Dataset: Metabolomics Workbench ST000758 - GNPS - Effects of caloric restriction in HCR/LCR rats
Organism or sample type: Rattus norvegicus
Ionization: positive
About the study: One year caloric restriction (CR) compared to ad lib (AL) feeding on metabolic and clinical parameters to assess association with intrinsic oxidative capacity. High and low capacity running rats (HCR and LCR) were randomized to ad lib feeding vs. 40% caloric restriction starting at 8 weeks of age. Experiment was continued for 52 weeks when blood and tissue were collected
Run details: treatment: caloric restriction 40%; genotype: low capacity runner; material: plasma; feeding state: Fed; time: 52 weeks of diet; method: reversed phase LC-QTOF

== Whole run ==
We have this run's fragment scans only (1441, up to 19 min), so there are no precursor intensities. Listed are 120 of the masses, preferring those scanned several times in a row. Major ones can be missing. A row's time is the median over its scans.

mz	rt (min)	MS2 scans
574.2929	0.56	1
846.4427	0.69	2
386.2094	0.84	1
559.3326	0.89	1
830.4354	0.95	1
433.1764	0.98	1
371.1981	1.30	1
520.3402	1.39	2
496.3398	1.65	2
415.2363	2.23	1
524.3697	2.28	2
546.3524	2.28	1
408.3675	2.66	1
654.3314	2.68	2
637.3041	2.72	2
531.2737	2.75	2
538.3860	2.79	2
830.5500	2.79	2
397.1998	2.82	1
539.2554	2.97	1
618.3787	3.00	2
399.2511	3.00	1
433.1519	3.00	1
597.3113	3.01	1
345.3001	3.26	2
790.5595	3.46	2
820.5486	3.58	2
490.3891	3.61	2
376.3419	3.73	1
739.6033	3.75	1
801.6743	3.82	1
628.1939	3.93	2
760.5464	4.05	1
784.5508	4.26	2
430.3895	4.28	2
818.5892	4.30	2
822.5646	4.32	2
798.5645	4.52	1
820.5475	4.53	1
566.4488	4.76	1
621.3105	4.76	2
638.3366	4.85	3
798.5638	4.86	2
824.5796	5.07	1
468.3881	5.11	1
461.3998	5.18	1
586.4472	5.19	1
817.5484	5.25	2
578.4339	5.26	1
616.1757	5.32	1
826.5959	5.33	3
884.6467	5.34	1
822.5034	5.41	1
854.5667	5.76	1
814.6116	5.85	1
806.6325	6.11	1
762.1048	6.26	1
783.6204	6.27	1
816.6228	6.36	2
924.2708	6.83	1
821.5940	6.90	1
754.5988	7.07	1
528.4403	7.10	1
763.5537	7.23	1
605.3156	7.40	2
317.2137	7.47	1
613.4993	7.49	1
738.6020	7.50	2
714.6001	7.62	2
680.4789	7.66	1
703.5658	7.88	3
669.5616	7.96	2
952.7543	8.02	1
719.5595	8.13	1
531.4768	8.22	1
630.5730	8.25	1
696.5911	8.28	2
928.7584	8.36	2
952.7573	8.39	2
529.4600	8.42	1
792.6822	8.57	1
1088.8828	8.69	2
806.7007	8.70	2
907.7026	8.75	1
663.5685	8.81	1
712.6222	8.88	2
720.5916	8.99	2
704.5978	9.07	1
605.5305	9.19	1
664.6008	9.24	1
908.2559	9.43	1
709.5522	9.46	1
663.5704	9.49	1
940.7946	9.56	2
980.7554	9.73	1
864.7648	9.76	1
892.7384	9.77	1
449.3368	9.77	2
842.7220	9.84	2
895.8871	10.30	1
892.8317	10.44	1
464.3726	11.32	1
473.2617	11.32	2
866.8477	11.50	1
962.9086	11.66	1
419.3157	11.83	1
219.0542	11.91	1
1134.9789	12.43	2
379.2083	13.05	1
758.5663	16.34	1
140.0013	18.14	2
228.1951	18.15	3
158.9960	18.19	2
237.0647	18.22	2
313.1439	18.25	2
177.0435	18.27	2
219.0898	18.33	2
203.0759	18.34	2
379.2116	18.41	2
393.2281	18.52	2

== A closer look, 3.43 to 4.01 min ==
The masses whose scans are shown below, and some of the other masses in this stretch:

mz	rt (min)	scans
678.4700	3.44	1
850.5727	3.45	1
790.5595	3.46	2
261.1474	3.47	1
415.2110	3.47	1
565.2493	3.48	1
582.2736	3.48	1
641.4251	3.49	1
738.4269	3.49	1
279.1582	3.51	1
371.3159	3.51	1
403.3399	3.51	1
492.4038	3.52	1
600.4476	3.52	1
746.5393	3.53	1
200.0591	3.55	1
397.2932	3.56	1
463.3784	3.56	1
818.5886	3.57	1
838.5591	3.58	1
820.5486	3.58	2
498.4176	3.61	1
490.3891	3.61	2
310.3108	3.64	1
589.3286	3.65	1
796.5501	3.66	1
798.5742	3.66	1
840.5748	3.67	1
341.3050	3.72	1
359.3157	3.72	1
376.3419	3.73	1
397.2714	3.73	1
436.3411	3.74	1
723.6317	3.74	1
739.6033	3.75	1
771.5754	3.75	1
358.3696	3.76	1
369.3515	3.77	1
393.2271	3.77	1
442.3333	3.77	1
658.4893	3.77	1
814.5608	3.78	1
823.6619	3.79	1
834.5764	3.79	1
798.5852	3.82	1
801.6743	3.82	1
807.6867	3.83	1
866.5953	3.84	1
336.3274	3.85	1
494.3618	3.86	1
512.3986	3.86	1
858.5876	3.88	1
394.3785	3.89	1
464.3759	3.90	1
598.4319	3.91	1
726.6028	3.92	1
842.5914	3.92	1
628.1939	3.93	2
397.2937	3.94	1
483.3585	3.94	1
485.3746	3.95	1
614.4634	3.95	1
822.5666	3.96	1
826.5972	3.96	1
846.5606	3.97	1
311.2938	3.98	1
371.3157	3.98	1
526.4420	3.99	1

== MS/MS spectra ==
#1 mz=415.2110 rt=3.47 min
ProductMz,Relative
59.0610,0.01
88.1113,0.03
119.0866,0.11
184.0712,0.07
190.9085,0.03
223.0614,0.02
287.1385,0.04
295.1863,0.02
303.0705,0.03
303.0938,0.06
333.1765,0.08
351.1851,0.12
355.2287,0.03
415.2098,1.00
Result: Small ions: 119.0866 C9H11+, 59.0610 C2H7N2+.

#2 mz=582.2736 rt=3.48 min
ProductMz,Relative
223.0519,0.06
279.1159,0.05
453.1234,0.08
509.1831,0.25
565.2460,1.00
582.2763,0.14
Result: Best ion formula, uncertain: C29H46NO7P2+.

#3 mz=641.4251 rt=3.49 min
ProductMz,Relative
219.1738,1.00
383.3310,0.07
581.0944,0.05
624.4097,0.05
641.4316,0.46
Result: Best ion formula, uncertain: C32H63N2NaO7P+. Another ion of the same compound would help confirm this.
Peak assignments: 383.3310 C25H44NaO+ | 641.4316 precursor

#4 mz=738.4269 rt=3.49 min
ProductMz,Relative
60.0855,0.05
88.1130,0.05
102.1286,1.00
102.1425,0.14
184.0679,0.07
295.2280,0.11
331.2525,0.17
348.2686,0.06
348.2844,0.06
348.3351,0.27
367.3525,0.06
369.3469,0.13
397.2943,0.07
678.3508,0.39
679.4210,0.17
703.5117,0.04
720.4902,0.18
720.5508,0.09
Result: Small ions: 102.1286 C6H16N+, 88.1130 C5H14N+.

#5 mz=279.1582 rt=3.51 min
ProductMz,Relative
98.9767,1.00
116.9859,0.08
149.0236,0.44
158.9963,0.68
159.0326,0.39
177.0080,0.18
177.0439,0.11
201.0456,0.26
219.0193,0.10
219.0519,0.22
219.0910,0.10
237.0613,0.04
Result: Probably not a sample metabolite as such: calcium adduct ion, CaC10H27N2O4+.

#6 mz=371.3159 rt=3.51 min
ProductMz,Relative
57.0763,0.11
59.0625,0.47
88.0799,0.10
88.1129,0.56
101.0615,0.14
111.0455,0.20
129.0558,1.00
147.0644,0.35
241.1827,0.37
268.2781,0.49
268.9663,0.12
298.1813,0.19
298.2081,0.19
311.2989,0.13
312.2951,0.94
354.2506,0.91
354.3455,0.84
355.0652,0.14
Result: Small ions: 129.0558 C6H9O3+, 88.1129 C5H14N+.

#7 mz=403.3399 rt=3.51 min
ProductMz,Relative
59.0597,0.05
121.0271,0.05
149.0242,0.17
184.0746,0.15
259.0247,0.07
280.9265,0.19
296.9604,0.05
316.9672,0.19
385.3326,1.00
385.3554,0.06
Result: C23H47O5+; most likely C23H46O5 as [M+H]+. No structure assigned. This scan alone may not settle the call.
Possible structures for C23H46O5 [M+H]+ (probability): [3-hydroxy-2,2-bis(hydroxymethyl)propyl] octadecanoate, CCCCCCCCCCCCCCCCCC(=O)OCC(CO)(CO)CO (15%) | [2-hydroxy-3-(2-hydroxyethoxy)propyl] octadecanoate, CCCCCCCCCCCCCCCCCC(=O)OCC(O)COCCO (4%) | CC(C)CCCCCCCCCCCCCCC(=O)OCC(CO)(CO)CO (3%) | not listed (78%)
Peak assignments: 385.3326 C23H45O4+

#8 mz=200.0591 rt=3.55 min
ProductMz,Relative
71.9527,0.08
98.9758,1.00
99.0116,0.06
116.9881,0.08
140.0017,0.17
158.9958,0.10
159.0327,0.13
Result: Probably not a sample metabolite as such: calcium adduct ion, CaC7H14NO3+.

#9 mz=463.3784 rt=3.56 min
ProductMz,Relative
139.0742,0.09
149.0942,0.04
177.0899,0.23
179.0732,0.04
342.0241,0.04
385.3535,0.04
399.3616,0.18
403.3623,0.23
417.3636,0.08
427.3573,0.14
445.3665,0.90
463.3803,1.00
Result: Best ion formula, uncertain: C29H51O4+. This scan alone may not settle the call.
Peak assignments: 399.3616 C28H47O+ | 427.3573 C29H47O2+ | 445.3665 C29H49O3+ | 463.3803 precursor

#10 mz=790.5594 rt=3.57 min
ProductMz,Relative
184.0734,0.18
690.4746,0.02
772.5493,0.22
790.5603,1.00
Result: Best ion formula, uncertain: C42H81NO10P+. Class: Glycerophospholipids.
Peak assignments: 184.0734 C5H15NO4P+ | 690.4746 C36H69NO9P+ | 772.5493 C42H79NO9P+ | 790.5603 precursor

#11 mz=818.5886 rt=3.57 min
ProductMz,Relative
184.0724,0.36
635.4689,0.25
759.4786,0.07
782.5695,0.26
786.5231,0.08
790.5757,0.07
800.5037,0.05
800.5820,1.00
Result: Neutral losses: H2O to 800.5820, 2 H2O to 782.5695.

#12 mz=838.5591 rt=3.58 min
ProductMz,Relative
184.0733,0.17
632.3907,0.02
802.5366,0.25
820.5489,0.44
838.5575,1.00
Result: A weak lead: PC 38:6;O2, C46H80NO10P, [M+H]+.
Peak assignments: 184.0733 C5H15NO4P+ | 632.3907 C32H59NO9P+ | 802.5366 C46H77NO8P+ | 820.5489 C46H79NO9P+ | 838.5575 precursor

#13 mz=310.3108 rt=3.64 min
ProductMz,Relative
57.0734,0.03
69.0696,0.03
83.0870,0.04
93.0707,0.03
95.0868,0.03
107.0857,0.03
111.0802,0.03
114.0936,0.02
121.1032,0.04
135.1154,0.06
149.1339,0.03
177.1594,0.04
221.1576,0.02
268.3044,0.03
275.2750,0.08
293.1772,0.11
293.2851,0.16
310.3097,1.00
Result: Composition C20H40NO+; not identified further.

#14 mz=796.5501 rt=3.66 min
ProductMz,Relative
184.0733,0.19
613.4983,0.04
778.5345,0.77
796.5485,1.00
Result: Best ion formula, uncertain: C44H79NO9P+.

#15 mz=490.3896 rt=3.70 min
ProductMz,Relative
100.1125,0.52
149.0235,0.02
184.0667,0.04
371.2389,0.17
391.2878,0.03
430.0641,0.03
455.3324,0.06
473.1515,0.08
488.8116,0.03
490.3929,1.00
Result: C30H52NO4+; most likely C30H51NO4 as [M+H]+. No structure assigned. This scan alone may not settle the call.
Peak assignments: 100.1125 C6H14N+ | 149.0235 C8H5O3+ | 490.3929 precursor

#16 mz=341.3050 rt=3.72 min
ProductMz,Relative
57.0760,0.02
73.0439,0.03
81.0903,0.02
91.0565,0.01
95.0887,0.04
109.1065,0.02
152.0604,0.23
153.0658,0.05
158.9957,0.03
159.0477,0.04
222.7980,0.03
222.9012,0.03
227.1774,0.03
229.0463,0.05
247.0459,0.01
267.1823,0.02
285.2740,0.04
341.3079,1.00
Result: Best ion formula, uncertain: C21H41O3+. This scan alone may not settle the call.

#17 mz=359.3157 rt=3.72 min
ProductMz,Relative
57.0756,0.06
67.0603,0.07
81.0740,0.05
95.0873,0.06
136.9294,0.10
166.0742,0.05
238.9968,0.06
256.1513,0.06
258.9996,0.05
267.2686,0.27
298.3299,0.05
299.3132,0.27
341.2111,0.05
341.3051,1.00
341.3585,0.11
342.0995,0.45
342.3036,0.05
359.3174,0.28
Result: C21H43O4+; most likely C21H42O4 as [M+H]+. No structure assigned. Class: Glycerolipids. This scan alone may not settle the call.
Peak assignments: 267.2686 C18H35O+ | 341.3051 C21H41O3+ | 359.3174 precursor

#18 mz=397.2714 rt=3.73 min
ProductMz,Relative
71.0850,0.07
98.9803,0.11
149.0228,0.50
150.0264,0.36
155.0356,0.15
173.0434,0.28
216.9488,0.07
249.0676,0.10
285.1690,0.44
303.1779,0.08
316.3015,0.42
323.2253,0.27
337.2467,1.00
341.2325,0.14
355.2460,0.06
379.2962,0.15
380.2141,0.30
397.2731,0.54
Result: Comes out with scan 17, and together they fit one molecule, C21H42O4, as [M+H]+ there and [M+K]+ here. So this ion is probably C21H42KO4+.

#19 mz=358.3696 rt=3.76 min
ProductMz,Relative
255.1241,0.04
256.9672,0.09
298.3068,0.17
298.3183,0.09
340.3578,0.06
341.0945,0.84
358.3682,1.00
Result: Best ion formula, uncertain: C22H48NO2+.

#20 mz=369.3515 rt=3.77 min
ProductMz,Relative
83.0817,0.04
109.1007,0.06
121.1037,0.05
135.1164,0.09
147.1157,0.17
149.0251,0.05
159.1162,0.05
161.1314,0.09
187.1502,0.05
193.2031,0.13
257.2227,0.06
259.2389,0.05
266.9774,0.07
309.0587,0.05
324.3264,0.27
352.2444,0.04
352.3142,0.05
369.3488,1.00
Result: Small ions: 135.1164 C10H15+, 109.1007 C8H13+.

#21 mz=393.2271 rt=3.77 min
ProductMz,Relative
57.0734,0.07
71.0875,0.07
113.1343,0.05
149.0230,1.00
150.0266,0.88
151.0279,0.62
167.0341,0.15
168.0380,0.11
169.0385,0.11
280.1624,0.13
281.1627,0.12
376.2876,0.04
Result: Best ion formula, uncertain: C22H33O6+. This spectrum alone may not be enough to confirm it. Some main peaks are unassigned, so the spectrum may be mixed.

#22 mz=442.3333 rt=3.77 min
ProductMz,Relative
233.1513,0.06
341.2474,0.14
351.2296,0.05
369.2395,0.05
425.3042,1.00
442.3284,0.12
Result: Ranked ion formulas (unconfirmed): C28H44NO3+ 0.50.

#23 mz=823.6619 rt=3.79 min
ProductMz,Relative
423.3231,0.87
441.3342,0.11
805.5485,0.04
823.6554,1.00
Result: Best ion formula, uncertain: C54H88NaO4+.
Peak assignments: 423.3231 C27H44NaO2+ | 441.3342 C27H46NaO3+ | 823.6554 precursor

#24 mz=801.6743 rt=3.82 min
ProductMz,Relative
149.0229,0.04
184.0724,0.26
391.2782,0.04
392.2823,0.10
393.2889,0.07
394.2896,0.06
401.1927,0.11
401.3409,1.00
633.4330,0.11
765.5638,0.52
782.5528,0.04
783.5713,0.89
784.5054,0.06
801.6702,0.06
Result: Best ion formula, uncertain: C54H89O4+. Another ion of the same compound would help confirm this.

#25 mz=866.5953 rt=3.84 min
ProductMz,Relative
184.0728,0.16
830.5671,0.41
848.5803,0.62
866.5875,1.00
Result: A weak lead: PC 40:6;O2, C48H84NO10P, [M+H]+.
Peak assignments: 184.0728 C5H15NO4P+ | 830.5671 C48H81NO8P+ | 848.5803 C48H83NO9P+ | 866.5875 precursor

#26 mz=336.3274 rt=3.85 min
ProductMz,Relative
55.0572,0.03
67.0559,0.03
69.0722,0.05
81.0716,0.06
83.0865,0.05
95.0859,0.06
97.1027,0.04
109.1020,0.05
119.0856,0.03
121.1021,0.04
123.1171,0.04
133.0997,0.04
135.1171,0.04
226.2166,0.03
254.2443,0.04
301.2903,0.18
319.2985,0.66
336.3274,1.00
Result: Composition C22H42NO+; not identified further. This scan alone may not settle the call.

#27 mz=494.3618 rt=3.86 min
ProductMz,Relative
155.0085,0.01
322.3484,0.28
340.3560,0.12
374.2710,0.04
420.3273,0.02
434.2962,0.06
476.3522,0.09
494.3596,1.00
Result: Probably LPE O-20:1, C25H52NO6P, as [M+H]+. This scan alone may not settle the call.
Peak assignments: 322.3484 C22H44N+ | 420.3273 C22H47NO4P+ | 476.3522 C25H51NO5P+ | 494.3596 precursor

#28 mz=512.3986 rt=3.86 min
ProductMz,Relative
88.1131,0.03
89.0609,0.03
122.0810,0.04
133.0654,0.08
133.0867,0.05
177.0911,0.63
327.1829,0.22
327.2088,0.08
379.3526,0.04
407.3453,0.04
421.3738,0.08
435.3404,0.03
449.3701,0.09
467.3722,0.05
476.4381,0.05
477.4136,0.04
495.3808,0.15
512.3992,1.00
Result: Small ions: 133.0867 C6H13O3+, 122.0810 C4H12NO3+, 88.1131 C5H14N+.

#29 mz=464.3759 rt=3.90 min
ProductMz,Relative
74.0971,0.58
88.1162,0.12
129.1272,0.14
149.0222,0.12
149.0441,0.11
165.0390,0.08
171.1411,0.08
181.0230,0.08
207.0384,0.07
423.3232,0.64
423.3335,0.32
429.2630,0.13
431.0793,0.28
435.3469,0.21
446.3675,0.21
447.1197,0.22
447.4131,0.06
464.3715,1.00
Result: Best ion formula, uncertain: C28H50NO4+. This scan alone may not settle the call.

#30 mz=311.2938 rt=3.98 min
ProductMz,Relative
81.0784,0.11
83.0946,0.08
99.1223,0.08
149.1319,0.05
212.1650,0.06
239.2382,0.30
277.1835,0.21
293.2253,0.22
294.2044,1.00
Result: Best ion formula, uncertain: C20H39O2+.

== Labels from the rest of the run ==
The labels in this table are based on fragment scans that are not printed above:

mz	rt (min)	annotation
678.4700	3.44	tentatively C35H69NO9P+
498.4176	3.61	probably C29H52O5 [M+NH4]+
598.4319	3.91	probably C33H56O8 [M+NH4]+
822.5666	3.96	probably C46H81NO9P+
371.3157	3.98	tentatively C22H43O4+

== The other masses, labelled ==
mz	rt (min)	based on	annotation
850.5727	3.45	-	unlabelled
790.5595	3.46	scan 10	tentatively C42H81NO10P+
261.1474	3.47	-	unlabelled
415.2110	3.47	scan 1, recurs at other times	unlabelled (perhaps background, or a peak's tail)
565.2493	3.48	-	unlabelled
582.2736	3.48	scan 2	tentatively C29H46NO7P2+
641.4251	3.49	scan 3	tentatively C32H63N2NaO7P+
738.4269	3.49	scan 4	unlabelled
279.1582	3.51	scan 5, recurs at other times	probably a calcium adduct ion (perhaps background, or a peak's tail)
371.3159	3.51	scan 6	unlabelled
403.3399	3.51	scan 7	probably C23H46O5 [M+H]+
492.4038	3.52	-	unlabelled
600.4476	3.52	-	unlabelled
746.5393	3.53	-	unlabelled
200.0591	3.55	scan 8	probably a calcium adduct ion
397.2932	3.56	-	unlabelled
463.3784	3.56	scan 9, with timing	probably [M+H-H2O]+ of the molecule that gives 498.4176 (C29H52O5)
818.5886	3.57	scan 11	unlabelled
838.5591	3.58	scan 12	tentatively PC 38:6;O2, C46H80NO10P [M+H]+
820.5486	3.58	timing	probably [M+H-H2O]+ of the molecule that gives 838.5591 (tentatively PC 38:6;O2)
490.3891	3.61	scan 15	probably C30H51NO4 [M+H]+
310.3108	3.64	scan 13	probably C20H40NO+
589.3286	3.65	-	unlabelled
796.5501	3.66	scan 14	tentatively C44H79NO9P+
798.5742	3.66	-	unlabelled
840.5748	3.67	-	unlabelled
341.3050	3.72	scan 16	tentatively C21H41O3+
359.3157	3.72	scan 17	probably C21H42O4 [M+H]+
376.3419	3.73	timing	probably [M+NH4]+ of the molecule that gives 359.3157 (C21H42O4)
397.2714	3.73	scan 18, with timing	probably [M+K]+ of the molecule that gives 359.3157 (C21H42O4)
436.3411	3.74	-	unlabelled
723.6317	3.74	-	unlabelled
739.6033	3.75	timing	probably [2M+Na]+ of the molecule that gives 359.3157 (C21H42O4)
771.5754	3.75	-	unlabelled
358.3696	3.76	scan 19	tentatively C22H48NO2+
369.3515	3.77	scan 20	unlabelled
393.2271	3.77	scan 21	tentatively C22H33O6+ (the spectrum may be mixed)
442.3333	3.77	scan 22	unlabelled
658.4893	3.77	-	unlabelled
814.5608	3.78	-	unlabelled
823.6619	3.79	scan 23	tentatively C54H88NaO4+
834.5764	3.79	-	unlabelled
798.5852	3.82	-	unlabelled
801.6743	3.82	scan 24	tentatively C54H89O4+
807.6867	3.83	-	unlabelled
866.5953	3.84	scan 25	tentatively PC 40:6;O2, C48H84NO10P [M+H]+
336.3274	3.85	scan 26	probably C22H42NO+
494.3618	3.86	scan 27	likely LPE O-20:1, C25H52NO6P [M+H]+
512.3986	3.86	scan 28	unlabelled
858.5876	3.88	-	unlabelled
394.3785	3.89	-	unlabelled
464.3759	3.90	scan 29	tentatively C28H50NO4+
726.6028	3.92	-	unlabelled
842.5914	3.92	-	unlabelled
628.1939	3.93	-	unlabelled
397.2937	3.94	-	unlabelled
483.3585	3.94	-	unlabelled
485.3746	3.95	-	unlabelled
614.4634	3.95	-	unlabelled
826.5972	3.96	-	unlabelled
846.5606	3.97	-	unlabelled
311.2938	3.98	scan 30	tentatively C20H39O2+
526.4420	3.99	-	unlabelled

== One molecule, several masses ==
- At 3.58 min, 2 masses probably come from one molecule, tentatively PC 38:6;O2 (C46H80NO10P): 838.5591 [M+H]+ and 820.5486 [M+H-H2O]+.
- At 3.61 min, 2 masses probably come from one molecule, C29H52O5: 498.4176 [M+NH4]+ and 463.3784 [M+H-H2O]+.
- At 3.72 min, 4 masses probably come from one molecule, C21H42O4: 359.3157 [M+H]+, 376.3419 [M+NH4]+, 397.2714 [M+K]+ and 739.6033 [2M+Na]+.